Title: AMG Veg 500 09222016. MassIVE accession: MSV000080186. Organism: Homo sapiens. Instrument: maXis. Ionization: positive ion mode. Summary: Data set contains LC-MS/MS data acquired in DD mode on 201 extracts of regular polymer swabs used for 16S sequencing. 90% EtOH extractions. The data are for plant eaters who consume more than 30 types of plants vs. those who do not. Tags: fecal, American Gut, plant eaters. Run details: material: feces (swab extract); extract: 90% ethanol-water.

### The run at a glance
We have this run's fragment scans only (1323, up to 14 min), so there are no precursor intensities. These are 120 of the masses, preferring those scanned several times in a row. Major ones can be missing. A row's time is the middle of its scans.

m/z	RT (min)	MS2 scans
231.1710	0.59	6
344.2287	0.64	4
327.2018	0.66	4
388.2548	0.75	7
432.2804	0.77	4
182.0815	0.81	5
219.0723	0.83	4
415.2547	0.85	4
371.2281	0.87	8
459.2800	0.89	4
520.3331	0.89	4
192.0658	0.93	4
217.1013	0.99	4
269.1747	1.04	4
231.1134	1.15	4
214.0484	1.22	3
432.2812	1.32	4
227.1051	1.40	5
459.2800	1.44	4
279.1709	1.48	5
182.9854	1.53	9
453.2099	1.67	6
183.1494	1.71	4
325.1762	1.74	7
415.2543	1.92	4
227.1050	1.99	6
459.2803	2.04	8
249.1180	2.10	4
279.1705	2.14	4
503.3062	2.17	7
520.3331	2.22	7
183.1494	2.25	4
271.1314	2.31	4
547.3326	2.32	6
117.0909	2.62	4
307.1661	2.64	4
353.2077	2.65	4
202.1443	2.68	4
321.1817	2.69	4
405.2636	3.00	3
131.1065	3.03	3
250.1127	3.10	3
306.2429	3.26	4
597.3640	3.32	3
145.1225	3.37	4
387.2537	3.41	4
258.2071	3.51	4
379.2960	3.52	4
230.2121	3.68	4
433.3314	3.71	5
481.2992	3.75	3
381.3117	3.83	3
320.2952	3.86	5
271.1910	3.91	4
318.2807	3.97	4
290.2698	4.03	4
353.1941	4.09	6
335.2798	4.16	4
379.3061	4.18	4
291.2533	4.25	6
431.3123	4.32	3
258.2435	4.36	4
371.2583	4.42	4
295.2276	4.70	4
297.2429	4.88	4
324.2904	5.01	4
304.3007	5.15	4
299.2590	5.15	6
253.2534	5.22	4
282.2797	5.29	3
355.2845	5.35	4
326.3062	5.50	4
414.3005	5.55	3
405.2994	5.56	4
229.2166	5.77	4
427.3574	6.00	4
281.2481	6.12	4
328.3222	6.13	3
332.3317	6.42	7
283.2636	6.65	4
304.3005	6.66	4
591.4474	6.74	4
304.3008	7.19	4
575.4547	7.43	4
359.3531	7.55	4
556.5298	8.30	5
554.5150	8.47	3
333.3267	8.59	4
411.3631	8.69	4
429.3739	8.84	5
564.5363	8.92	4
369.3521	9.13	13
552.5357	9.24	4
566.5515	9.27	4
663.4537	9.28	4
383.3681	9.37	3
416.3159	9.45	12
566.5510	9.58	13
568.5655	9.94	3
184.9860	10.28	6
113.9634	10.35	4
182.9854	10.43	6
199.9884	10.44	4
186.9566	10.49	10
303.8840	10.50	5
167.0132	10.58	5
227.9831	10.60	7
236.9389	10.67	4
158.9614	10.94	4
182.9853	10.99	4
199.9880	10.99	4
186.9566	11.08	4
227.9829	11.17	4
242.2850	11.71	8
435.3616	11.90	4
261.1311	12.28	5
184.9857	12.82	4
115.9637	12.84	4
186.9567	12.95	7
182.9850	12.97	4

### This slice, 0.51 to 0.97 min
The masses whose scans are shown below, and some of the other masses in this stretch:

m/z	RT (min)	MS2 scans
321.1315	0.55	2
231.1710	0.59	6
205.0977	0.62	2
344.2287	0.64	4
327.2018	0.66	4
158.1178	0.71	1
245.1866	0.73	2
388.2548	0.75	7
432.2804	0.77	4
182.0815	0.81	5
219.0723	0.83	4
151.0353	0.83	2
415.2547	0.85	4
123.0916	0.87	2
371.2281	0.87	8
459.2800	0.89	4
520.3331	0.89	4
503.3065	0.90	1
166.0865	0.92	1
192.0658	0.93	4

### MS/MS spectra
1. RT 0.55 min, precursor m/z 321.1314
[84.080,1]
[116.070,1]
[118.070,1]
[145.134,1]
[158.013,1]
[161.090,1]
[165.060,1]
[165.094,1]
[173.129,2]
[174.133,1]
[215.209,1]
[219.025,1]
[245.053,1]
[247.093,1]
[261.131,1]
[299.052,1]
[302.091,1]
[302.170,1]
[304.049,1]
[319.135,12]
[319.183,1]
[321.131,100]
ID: Fragments with one fitting formula: 116.070 C5H10NO2+, 84.080 C5H10N+. No confident formula. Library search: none.

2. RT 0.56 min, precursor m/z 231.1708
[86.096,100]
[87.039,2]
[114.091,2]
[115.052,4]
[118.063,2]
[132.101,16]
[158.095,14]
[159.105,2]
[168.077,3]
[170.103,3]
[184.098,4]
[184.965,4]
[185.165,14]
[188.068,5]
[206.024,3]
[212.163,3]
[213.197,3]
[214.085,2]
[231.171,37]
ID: Ion C11H23N2O3+, likely [M+H]+ of C11H22N2O3; structure open. Confidence 0.93. Likely class: Carboxylic acids and derivatives.
Peak formulas, by exact mass: 231.171: C11H23N2O3+ precursor; 185.165: C10H21N2O+; 132.101: C6H14NO2+; 86.096: C5H12N+

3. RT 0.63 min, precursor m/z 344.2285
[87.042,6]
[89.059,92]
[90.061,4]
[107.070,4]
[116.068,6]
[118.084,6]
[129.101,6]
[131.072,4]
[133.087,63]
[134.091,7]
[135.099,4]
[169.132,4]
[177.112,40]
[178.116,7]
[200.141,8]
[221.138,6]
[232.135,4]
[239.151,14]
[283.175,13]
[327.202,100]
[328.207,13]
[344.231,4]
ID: [M+NH4]+ of C14H30O8: heptaethylene glycol, OCCOCCOCCOCCOCCOCCOCCO, or an isomer much like it. Confidence 0.94.
Peak formulas, by exact mass: 344.231: C14H34NO8+ precursor; 327.202: C14H31O8+; 283.175: C12H27O7+; 239.151: C13H21NO3+•; 177.112: C8H17O4+; 133.087: C6H13O3+; 89.059: C4H9O2+
Candidates for C14H30O8 [M+NH4]+, with the chance of each: 0.46 heptaethylene glycol, OCCOCCOCCOCCOCCOCCOCCO; 0.54 other

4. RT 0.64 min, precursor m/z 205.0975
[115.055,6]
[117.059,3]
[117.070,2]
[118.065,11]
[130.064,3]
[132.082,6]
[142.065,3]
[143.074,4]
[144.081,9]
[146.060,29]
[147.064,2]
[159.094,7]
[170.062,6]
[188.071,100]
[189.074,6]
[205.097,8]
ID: C11H12N2O2, seen as [M+H]+. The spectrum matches Tryptophan, c12ccccc1[nH]cc2CC(N)C(=O)O (MSI level 2). The spectrum does not separate it from O=C(O)CNCc1c[nH]c2ccccc12.
Peak formulas, by exact mass: 205.097: C11H13N2O2+ precursor; 188.071: C11H10NO2+; 146.060: C9H8NO+; 144.081: C10H10N+; 142.065: C10H8N+; 118.065: C8H8N+; 117.070: C9H9+; 115.055: C9H7+

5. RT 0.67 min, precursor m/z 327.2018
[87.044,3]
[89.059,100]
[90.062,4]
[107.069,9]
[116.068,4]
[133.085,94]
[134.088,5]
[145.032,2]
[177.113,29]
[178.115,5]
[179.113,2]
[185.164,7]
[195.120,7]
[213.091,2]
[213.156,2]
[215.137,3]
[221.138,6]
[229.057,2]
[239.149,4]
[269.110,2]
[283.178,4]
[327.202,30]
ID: Comes out with scan 3, and together they fit one molecule, C14H30O8, as [M+NH4]+ there and [M+H]+ here. [M+H]+ of C14H30O8: heptaethylene glycol, OCCOCCOCCOCCOCCOCCOCCO, or an isomer much like it. Confidence 0.96. Likely class: Organooxygen compounds.
Peak formulas, by exact mass: 327.202: C14H31O8+ precursor; 239.149: C10H23O6+; 221.138: C10H21O5+; 177.113: C8H17O4+; 133.085: C6H13O3+; 89.059: C4H9O2+
Candidates for C14H30O8 [M+H]+, with the chance of each: 0.47 heptaethylene glycol, OCCOCCOCCOCCOCCOCCOCCO; 0.53 other

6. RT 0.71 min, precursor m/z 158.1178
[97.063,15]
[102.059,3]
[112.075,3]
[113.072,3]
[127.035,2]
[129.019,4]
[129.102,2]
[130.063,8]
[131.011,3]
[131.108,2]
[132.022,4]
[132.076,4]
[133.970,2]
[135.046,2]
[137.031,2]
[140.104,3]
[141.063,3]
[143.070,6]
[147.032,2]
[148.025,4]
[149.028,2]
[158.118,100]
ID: Best ion formula, uncertain: C8H16NO2+.

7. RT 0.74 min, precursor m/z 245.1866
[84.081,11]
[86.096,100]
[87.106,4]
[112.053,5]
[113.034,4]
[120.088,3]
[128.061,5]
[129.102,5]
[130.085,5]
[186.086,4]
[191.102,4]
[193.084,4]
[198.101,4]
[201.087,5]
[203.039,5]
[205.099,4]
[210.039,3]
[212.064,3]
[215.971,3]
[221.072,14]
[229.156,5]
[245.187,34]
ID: [M+H]+ of C12H24N2O3; a weak lead is Leucylleucine, CC(C)CC(N)C(=O)NC(CC(C)C)C(=O)O or something close to it. Confidence 0.56. Likely class: Carboxylic acids and derivatives.
Peak formulas, by exact mass: 245.187: C12H25N2O3+ precursor; 129.102: C6H13N2O+; 113.034: C4H5N2O2+; 86.096: C5H12N+; 84.081: C5H10N+
Candidates for C12H24N2O3 [M+H]+, with the chance of each: 0.10 Leucylleucine, CC(C)CC(N)C(=O)NC(CC(C)C)C(=O)O; 0.05 H-Leu-Ile-OH, CCC(C)C(NC(=O)C(N)CC(C)C)C(=O)O; 0.03 H-Ile-Leu-OH, CCC(C)C(N)C(=O)NC(CC(C)C)C(=O)O; 0.82 other

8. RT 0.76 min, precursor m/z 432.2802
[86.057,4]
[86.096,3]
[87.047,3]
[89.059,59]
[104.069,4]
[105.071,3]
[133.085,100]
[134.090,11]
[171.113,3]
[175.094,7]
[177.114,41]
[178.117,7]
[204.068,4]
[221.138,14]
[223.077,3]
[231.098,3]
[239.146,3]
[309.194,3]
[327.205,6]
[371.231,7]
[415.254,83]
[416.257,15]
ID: The ion is C18H42NO10+. Confidence 1.00.
Peak formulas, by exact mass: 415.254: C18H39O10+; 221.138: C10H21O5+; 177.114: C11H15NO+•; 133.085: C6H13O3+; 89.059: C4H9O2+

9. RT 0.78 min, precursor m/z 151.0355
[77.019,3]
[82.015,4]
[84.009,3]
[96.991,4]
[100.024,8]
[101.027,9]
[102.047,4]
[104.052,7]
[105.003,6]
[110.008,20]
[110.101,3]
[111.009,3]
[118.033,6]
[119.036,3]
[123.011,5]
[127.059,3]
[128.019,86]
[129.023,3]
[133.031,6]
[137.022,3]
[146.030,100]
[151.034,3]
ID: Reads as magnesium adduct ion (MgC5H7N2O2+). Confidence 0.56.

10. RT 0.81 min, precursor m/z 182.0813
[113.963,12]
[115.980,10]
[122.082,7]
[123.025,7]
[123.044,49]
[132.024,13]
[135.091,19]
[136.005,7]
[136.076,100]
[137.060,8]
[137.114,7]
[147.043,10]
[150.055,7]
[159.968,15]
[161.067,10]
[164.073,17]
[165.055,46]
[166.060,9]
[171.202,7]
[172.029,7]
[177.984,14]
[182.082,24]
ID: Ion C9H12NO3+, likely [M+H]+ of C9H11NO3; structure open. Confidence 0.93.
Peak formulas, by exact mass: 182.082: C9H12NO3+ precursor; 165.055: C9H9O3+; 150.055: C8H8NO2+; 137.060: C8H9O2+; 136.076: C8H10NO+; 123.044: C7H7O2+
Candidates for C9H11NO3 [M+H]+, with the chance of each: 0.36 Tyrosine, NC(Cc1ccc(O)cc1)C(=O)O; 0.12 2-[(2-hydroxyphenyl)methylamino]acetic acid, O=C(O)CNCc1ccccc1O; 0.08 o-Tyrosine, NC(Cc1ccccc1O)C(=O)O; 0.44 other

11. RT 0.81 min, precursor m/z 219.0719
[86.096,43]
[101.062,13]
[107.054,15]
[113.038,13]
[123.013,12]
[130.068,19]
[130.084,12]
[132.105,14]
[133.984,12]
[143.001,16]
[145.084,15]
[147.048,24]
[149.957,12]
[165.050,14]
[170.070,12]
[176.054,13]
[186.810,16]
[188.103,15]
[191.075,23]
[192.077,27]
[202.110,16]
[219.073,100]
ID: No confident formula. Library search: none.

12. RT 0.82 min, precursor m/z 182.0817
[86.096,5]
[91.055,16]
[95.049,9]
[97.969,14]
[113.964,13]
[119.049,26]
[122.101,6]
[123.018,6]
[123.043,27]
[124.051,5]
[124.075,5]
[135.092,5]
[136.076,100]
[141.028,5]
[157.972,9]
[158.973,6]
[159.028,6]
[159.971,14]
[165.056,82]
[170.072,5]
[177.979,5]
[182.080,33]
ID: Tentatively Tyrosine, NC(Cc1ccc(O)cc1)C(=O)O (C9H11NO3, [M+H]+). This scan alone may not settle the call. Confidence 0.52.
Peak formulas, by exact mass: 182.080: C9H12NO3+ precursor; 136.076: C8H10NO+; 124.075: C7H10NO+; 123.043: C7H7O2+; 119.049: C8H7O+; 95.049: C6H7O+
Candidates for C9H11NO3 [M+H]+, with the chance of each: 0.52 Tyrosine, NC(Cc1ccc(O)cc1)C(=O)O; 0.05 o-Tyrosine, NC(Cc1ccccc1O)C(=O)O; 0.04 2-[(2-hydroxyphenyl)methylamino]acetic acid, O=C(O)CNCc1ccccc1O; 0.04 3-Hydroxyphenylalanine, NC(Cc1cccc(O)c1)C(=O)O; 0.35 other

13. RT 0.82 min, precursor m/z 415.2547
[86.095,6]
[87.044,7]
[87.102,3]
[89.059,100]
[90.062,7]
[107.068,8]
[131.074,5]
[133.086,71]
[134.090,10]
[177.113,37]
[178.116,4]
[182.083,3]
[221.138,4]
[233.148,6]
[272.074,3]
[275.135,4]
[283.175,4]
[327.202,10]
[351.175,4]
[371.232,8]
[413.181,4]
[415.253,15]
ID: Likely Nonaethylene glycol, OCCOCCOCCOCCOCCOCCOCCOCCOCCO (C18H38O10, [M+H]+). Confidence 0.90. Likely class: Organooxygen compounds. This scan alone may not settle the call.
Peak formulas, by exact mass: 415.253: C18H39O10+ precursor; 327.202: C14H31O8+ (piece *OCCOCCOCCOCCOCCOCCOCCO); 283.175: C12H27O7+ (piece *OCCOCCOCCOCCOCCOCCO); 221.138: C10H21O5+ (piece *CCOCCOCCOCCOCCO); 133.086: C6H13O3+ (piece *CCOCCOCCO); 89.059: C4H9O2+ (piece *CCOCCO); 87.044: C4H7O2+
Candidates for C18H38O10 [M+H]+, with the chance of each: 0.90 Nonaethylene glycol, OCCOCCOCCOCCOCCOCCOCCOCCOCCO; 0.10 other

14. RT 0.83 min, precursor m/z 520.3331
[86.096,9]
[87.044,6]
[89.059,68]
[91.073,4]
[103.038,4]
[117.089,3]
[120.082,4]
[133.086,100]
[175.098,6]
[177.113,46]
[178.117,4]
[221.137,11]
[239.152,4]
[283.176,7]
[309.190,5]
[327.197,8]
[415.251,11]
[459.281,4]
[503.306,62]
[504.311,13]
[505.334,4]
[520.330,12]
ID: Likely undecaethylene glycol, OCCOCCOCCOCCOCCOCCOCCOCCOCCOCCOCCO (C22H46O12, [M+NH4]+). Confidence 0.80.
Peak formulas, by exact mass: 520.330: C22H50NO12+ precursor; 503.306: C22H47O12+; 133.086: C6H13O3+ (piece *CCOCCOCCO); 103.038: C4H7O3+; 89.059: C4H9O2+ (piece *CCOCCO); 87.044: C4H7O2+
Candidates for C22H46O12 [M+NH4]+, with the chance of each: 0.80 undecaethylene glycol, OCCOCCOCCOCCOCCOCCOCCOCCOCCOCCOCCO; 0.20 other

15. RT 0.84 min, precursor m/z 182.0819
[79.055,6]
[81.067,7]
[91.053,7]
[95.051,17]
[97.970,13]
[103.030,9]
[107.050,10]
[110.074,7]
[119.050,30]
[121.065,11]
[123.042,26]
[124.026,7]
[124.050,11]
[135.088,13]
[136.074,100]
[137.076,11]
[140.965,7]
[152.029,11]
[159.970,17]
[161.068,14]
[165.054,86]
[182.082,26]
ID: The ion is C9H12NO3+.

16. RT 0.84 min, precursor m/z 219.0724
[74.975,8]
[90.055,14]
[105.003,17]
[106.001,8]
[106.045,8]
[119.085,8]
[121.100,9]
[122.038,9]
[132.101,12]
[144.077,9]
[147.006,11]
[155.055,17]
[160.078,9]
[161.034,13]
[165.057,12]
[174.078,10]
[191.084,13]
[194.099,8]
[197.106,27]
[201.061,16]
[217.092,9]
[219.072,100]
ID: Mass differences fit H2O to 201.061. Fragments with one fitting formula: 90.055 C3H8NO2+. No confident formula. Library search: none.

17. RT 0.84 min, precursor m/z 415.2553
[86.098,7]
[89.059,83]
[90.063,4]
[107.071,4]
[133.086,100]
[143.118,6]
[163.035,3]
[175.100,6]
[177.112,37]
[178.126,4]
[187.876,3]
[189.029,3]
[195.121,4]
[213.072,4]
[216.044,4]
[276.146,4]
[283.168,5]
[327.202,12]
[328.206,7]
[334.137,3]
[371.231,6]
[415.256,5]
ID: Likely Nonaethylene glycol, OCCOCCOCCOCCOCCOCCOCCOCCOCCO (C18H38O10, [M+H]+). This scan alone may not settle the call. Confidence 0.81.
Peak formulas, by exact mass: 415.256: C18H39O10+ precursor; 327.202: C14H31O8+ (piece *OCCOCCOCCOCCOCCOCCOCCO); 177.112: C8H17O4+ (piece *CCOCCOCCOCCO); 133.086: C6H13O3+ (piece *CCOCCOCCO); 89.059: C4H9O2+ (piece *CCOCCO)
Candidates for C18H38O10 [M+H]+, with the chance of each: 0.81 Nonaethylene glycol, OCCOCCOCCOCCOCCOCCOCCOCCOCCO; 0.19 other

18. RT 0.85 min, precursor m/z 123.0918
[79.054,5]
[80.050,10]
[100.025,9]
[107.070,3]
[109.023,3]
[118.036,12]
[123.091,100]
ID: Ion C7H11N2+, likely [M+H]+ of C7H10N2; structure open.

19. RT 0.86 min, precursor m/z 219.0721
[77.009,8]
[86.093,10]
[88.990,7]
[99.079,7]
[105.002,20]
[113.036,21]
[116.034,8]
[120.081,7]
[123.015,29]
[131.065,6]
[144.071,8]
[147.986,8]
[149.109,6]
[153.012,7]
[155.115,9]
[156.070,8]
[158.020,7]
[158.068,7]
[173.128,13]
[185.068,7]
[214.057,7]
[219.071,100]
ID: Fragments with one fitting formula: 116.034 C4H6NO3+. No confident formula. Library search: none.

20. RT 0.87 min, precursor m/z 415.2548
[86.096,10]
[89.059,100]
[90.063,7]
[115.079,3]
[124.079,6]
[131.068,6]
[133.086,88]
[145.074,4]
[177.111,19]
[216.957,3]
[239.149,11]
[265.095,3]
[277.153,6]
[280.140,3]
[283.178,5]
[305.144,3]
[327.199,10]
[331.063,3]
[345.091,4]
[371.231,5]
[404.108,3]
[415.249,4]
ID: Likely Nonaethylene glycol, OCCOCCOCCOCCOCCOCCOCCOCCOCCO (C18H38O10, [M+H]+). This scan alone may not settle the call. Confidence 0.77.
Peak formulas, by exact mass: 415.249: C18H39O10+ precursor; 239.149: C10H23O6+ (piece *OCCOCCOCCOCCOCCO); 177.111: C8H17O4+ (piece *CCOCCOCCOCCO); 133.086: C6H13O3+ (piece *CCOCCOCCO); 89.059: C4H9O2+ (piece *CCOCCO)
Candidates for C18H38O10 [M+H]+, with the chance of each: 0.77 Nonaethylene glycol, OCCOCCOCCOCCOCCOCCOCCOCCOCCO; 0.23 other

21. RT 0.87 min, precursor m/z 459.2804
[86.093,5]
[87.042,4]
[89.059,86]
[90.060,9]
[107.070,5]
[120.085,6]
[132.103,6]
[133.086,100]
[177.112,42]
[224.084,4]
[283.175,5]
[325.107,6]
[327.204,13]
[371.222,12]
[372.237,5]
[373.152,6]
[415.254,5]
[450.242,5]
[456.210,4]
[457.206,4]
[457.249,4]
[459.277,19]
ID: Likely decaethylene glycol, OCCOCCOCCOCCOCCOCCOCCOCCOCCOCCO (C20H42O11, [M+H]+). Confidence 0.82. Likely class: Organooxygen compounds.
Peak formulas, by exact mass: 459.277: C20H43O11+ precursor; 415.254: C18H39O10+; 283.175: C12H27O7+ (piece *OCCOCCOCCOCCOCCOCCO); 177.112: C8H17O4+ (piece *CCOCCOCCOCCO); 133.086: C6H13O3+ (piece *CCOCCOCCO); 107.070: C4H11O3+ (piece *OCCOCCO); 89.059: C4H9O2+ (piece *CCOCCO)
Candidates for C20H42O11 [M+H]+, with the chance of each: 0.82 decaethylene glycol, OCCOCCOCCOCCOCCOCCOCCOCCOCCOCCO; 0.18 other

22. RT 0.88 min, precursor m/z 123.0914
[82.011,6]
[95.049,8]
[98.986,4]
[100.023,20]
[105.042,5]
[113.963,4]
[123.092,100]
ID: Best ion formula, uncertain: C7H11N2+. This scan alone may not settle the call.

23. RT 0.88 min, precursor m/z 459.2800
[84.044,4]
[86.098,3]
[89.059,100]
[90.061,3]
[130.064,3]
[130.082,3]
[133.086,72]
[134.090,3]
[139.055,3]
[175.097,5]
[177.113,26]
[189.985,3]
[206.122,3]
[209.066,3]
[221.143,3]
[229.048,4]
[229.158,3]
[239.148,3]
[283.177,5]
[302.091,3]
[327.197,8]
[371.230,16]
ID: Likely decaethylene glycol, OCCOCCOCCOCCOCCOCCOCCOCCOCCOCCO (C20H42O11, [M+H]+). This scan alone may not settle the call. Confidence 0.75.
Peak formulas, by exact mass: 133.086: C6H13O3+ (piece *CCOCCOCCO); 89.059: C4H9O2+ (piece *CCOCCO)
Candidates for C20H42O11 [M+H]+, with the chance of each: 0.75 decaethylene glycol, OCCOCCOCCOCCOCCOCCOCCOCCOCCOCCO; 0.25 other

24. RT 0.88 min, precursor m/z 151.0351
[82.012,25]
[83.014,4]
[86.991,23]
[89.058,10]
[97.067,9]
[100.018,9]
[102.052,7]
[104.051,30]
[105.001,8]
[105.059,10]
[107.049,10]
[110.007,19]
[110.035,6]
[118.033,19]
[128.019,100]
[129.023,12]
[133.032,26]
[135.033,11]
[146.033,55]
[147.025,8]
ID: No confident formula. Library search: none.

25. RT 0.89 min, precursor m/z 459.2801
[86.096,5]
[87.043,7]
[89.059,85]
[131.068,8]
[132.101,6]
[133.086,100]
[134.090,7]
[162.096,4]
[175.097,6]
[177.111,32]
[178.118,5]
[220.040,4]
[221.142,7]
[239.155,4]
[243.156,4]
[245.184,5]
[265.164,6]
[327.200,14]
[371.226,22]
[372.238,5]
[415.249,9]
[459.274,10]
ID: Likely decaethylene glycol, OCCOCCOCCOCCOCCOCCOCCOCCOCCOCCO (C20H42O11, [M+H]+). This scan alone may not settle the call. Confidence 0.75.
Peak formulas, by exact mass: 459.274: C20H43O11+ precursor; 371.226: C16H35O9+ (piece *OCCOCCOCCOCCOCCOCCOCCOCCO); 327.200: C14H31O8+ (piece *OCCOCCOCCOCCOCCOCCOCCO); 265.164: C12H25O6+ (piece *CCOCCOCCOCCOCCOCCO); 177.111: C8H17O4+ (piece *CCOCCOCCOCCO); 133.086: C6H13O3+ (piece *CCOCCOCCO); 89.059: C4H9O2+ (piece *CCOCCO)
Candidates for C20H42O11 [M+H]+, with the chance of each: 0.75 decaethylene glycol, OCCOCCOCCOCCOCCOCCOCCOCCOCCOCCO; 0.25 other

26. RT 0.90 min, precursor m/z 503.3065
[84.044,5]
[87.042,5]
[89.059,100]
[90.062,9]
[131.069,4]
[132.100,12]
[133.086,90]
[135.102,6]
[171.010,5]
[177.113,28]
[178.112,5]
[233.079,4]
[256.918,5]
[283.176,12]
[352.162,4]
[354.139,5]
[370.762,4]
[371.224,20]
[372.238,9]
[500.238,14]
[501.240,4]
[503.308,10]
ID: Comes out with scan 14, and the two masses fit one molecule, C22H46O12, as [M+NH4]+ there and [M+H]+ here. Likely undecaethylene glycol, OCCOCCOCCOCCOCCOCCOCCOCCOCCOCCOCCO (C22H46O12, [M+H]+). Confidence 0.79. Likely class: Organooxygen compounds. This scan alone may not settle the call.
Peak formulas, by exact mass: 503.308: C22H47O12+ precursor; 283.176: C12H27O7+ (piece *OCCOCCOCCOCCOCCOCCO); 177.113: C8H17O4+ (piece *CCOCCOCCOCCO); 135.102: C6H15O3+ (piece *CCOCCOCCO); 133.086: C6H13O3+ (piece *CCOCCOCCO); 89.059: C4H9O2+ (piece *CCOCCO)
Candidates for C22H46O12 [M+H]+, with the chance of each: 0.79 undecaethylene glycol, OCCOCCOCCOCCOCCOCCOCCOCCOCCOCCOCCO; 0.21 other

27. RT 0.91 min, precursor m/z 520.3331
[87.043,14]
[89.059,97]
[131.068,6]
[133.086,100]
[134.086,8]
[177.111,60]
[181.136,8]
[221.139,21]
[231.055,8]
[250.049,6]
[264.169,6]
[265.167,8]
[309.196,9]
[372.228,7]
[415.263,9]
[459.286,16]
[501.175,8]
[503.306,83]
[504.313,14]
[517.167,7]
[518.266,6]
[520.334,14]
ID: Likely undecaethylene glycol, OCCOCCOCCOCCOCCOCCOCCOCCOCCOCCOCCO (C22H46O12, [M+NH4]+). This scan alone may not settle the call. Confidence 0.78.
Peak formulas, by exact mass: 520.334: C22H50NO12+ precursor; 503.306: C22H47O12+; 221.139: C10H21O5+ (piece *CCOCCOCCOCCOCCO); 177.111: C8H17O4+ (piece *CCOCCOCCOCCO); 133.086: C6H13O3+ (piece *CCOCCOCCO)
Candidates for C22H46O12 [M+NH4]+, with the chance of each: 0.78 undecaethylene glycol, OCCOCCOCCOCCOCCOCCOCCOCCOCCOCCOCCO; 0.22 other

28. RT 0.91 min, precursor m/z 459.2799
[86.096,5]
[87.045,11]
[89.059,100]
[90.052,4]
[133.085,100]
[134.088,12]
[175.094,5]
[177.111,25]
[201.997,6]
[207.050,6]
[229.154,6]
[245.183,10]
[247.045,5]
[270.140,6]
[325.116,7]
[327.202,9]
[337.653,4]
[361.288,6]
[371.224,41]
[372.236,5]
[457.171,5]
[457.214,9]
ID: Likely decaethylene glycol, OCCOCCOCCOCCOCCOCCOCCOCCOCCOCCO (C20H42O11, [M+H]+). Confidence 0.81.
Peak formulas, by exact mass: 327.202: C14H31O8+ (piece *OCCOCCOCCOCCOCCOCCOCCO); 207.050: C7H11O7+; 133.085: C6H13O3+ (piece *CCOCCOCCO); 89.059: C4H9O2+ (piece *CCOCCO); 87.045: C4H7O2+
Candidates for C20H42O11 [M+H]+, with the chance of each: 0.81 decaethylene glycol, OCCOCCOCCOCCOCCOCCOCCOCCOCCOCCO; 0.19 other

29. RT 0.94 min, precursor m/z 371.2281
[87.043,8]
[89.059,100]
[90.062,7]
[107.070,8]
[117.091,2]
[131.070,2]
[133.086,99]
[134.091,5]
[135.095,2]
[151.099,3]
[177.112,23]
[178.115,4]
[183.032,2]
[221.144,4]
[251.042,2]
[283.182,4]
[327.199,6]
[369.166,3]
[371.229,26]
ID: Likely Octaethylene glycol, OCCOCCOCCOCCOCCOCCOCCOCCO (C16H34O9, [M+H]+). Confidence 0.90. Likely class: Organooxygen compounds.
Peak formulas, by exact mass: 371.229: C16H35O9+ precursor; 177.112: C8H17O4+ (piece *CCOCCOCCOCCO); 133.086: C6H13O3+ (piece *CCOCCOCCO); 107.070: C4H11O3+ (piece *OCCOCCO); 89.059: C4H9O2+ (piece *CCOCCO); 87.043: C4H7O2+
Candidates for C16H34O9 [M+H]+, with the chance of each: 0.90 Octaethylene glycol, OCCOCCOCCOCCOCCOCCOCCOCCO; 0.10 other

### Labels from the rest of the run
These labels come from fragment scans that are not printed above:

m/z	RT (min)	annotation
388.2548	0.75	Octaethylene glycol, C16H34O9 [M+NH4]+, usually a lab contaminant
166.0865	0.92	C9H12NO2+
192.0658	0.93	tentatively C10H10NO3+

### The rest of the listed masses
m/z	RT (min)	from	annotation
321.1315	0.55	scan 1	not assigned
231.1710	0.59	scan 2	probably C11H22N2O3 [M+H]+
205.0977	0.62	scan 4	putatively Tryptophan or an isomer, C11H12N2O2 [M+H]+
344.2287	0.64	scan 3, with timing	probably [M+NH4]+ of the molecule that gives 327.2018 (heptaethylene glycol or an isomer), usually a lab contaminant
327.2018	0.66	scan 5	heptaethylene glycol or an isomer, C14H30O8 [M+H]+, usually a lab contaminant
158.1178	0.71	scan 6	tentatively C8H16NO2+
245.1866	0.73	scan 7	tentatively Leucylleucine or an isomer, C12H24N2O3 [M+H]+
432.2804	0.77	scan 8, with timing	probably [M+NH4]+ of the molecule that gives 415.2547 (likely Nonaethylene glycol), usually a lab contaminant
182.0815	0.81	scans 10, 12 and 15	tentatively Tyrosine, C9H11NO3 [M+H]+
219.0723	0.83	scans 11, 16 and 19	not assigned
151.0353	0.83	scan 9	probably a magnesium adduct ion
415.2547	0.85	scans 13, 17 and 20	likely Nonaethylene glycol, C18H38O10 [M+H]+, usually a lab contaminant
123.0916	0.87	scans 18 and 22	probably C7H10N2 [M+H]+
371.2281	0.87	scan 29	likely Octaethylene glycol, C16H34O9 [M+H]+, usually a lab contaminant
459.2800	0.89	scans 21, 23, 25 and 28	likely decaethylene glycol, C20H42O11 [M+H]+, usually a lab contaminant
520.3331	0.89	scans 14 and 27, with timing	probably [M+NH4]+ of the molecule that gives 503.3065 (likely undecaethylene glycol), usually a lab contaminant
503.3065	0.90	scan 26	likely undecaethylene glycol, C22H46O12 [M+H]+, usually a lab contaminant

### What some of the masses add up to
- At 0.66 min, 2 masses probably come from one molecule, heptaethylene glycol or an isomer (C14H30O8), usually a lab contaminant: 327.2018 [M+H]+ and 344.2287 [M+NH4]+.
- At 0.85 min, 2 masses probably come from one molecule, likely Nonaethylene glycol (C18H38O10), usually a lab contaminant: 415.2547 [M+H]+ and 432.2804 [M+NH4]+.
- At 0.90 min, 2 masses probably come from one molecule, likely undecaethylene glycol (C22H46O12), usually a lab contaminant: 503.3065 [M+H]+ and 520.3331 [M+NH4]+.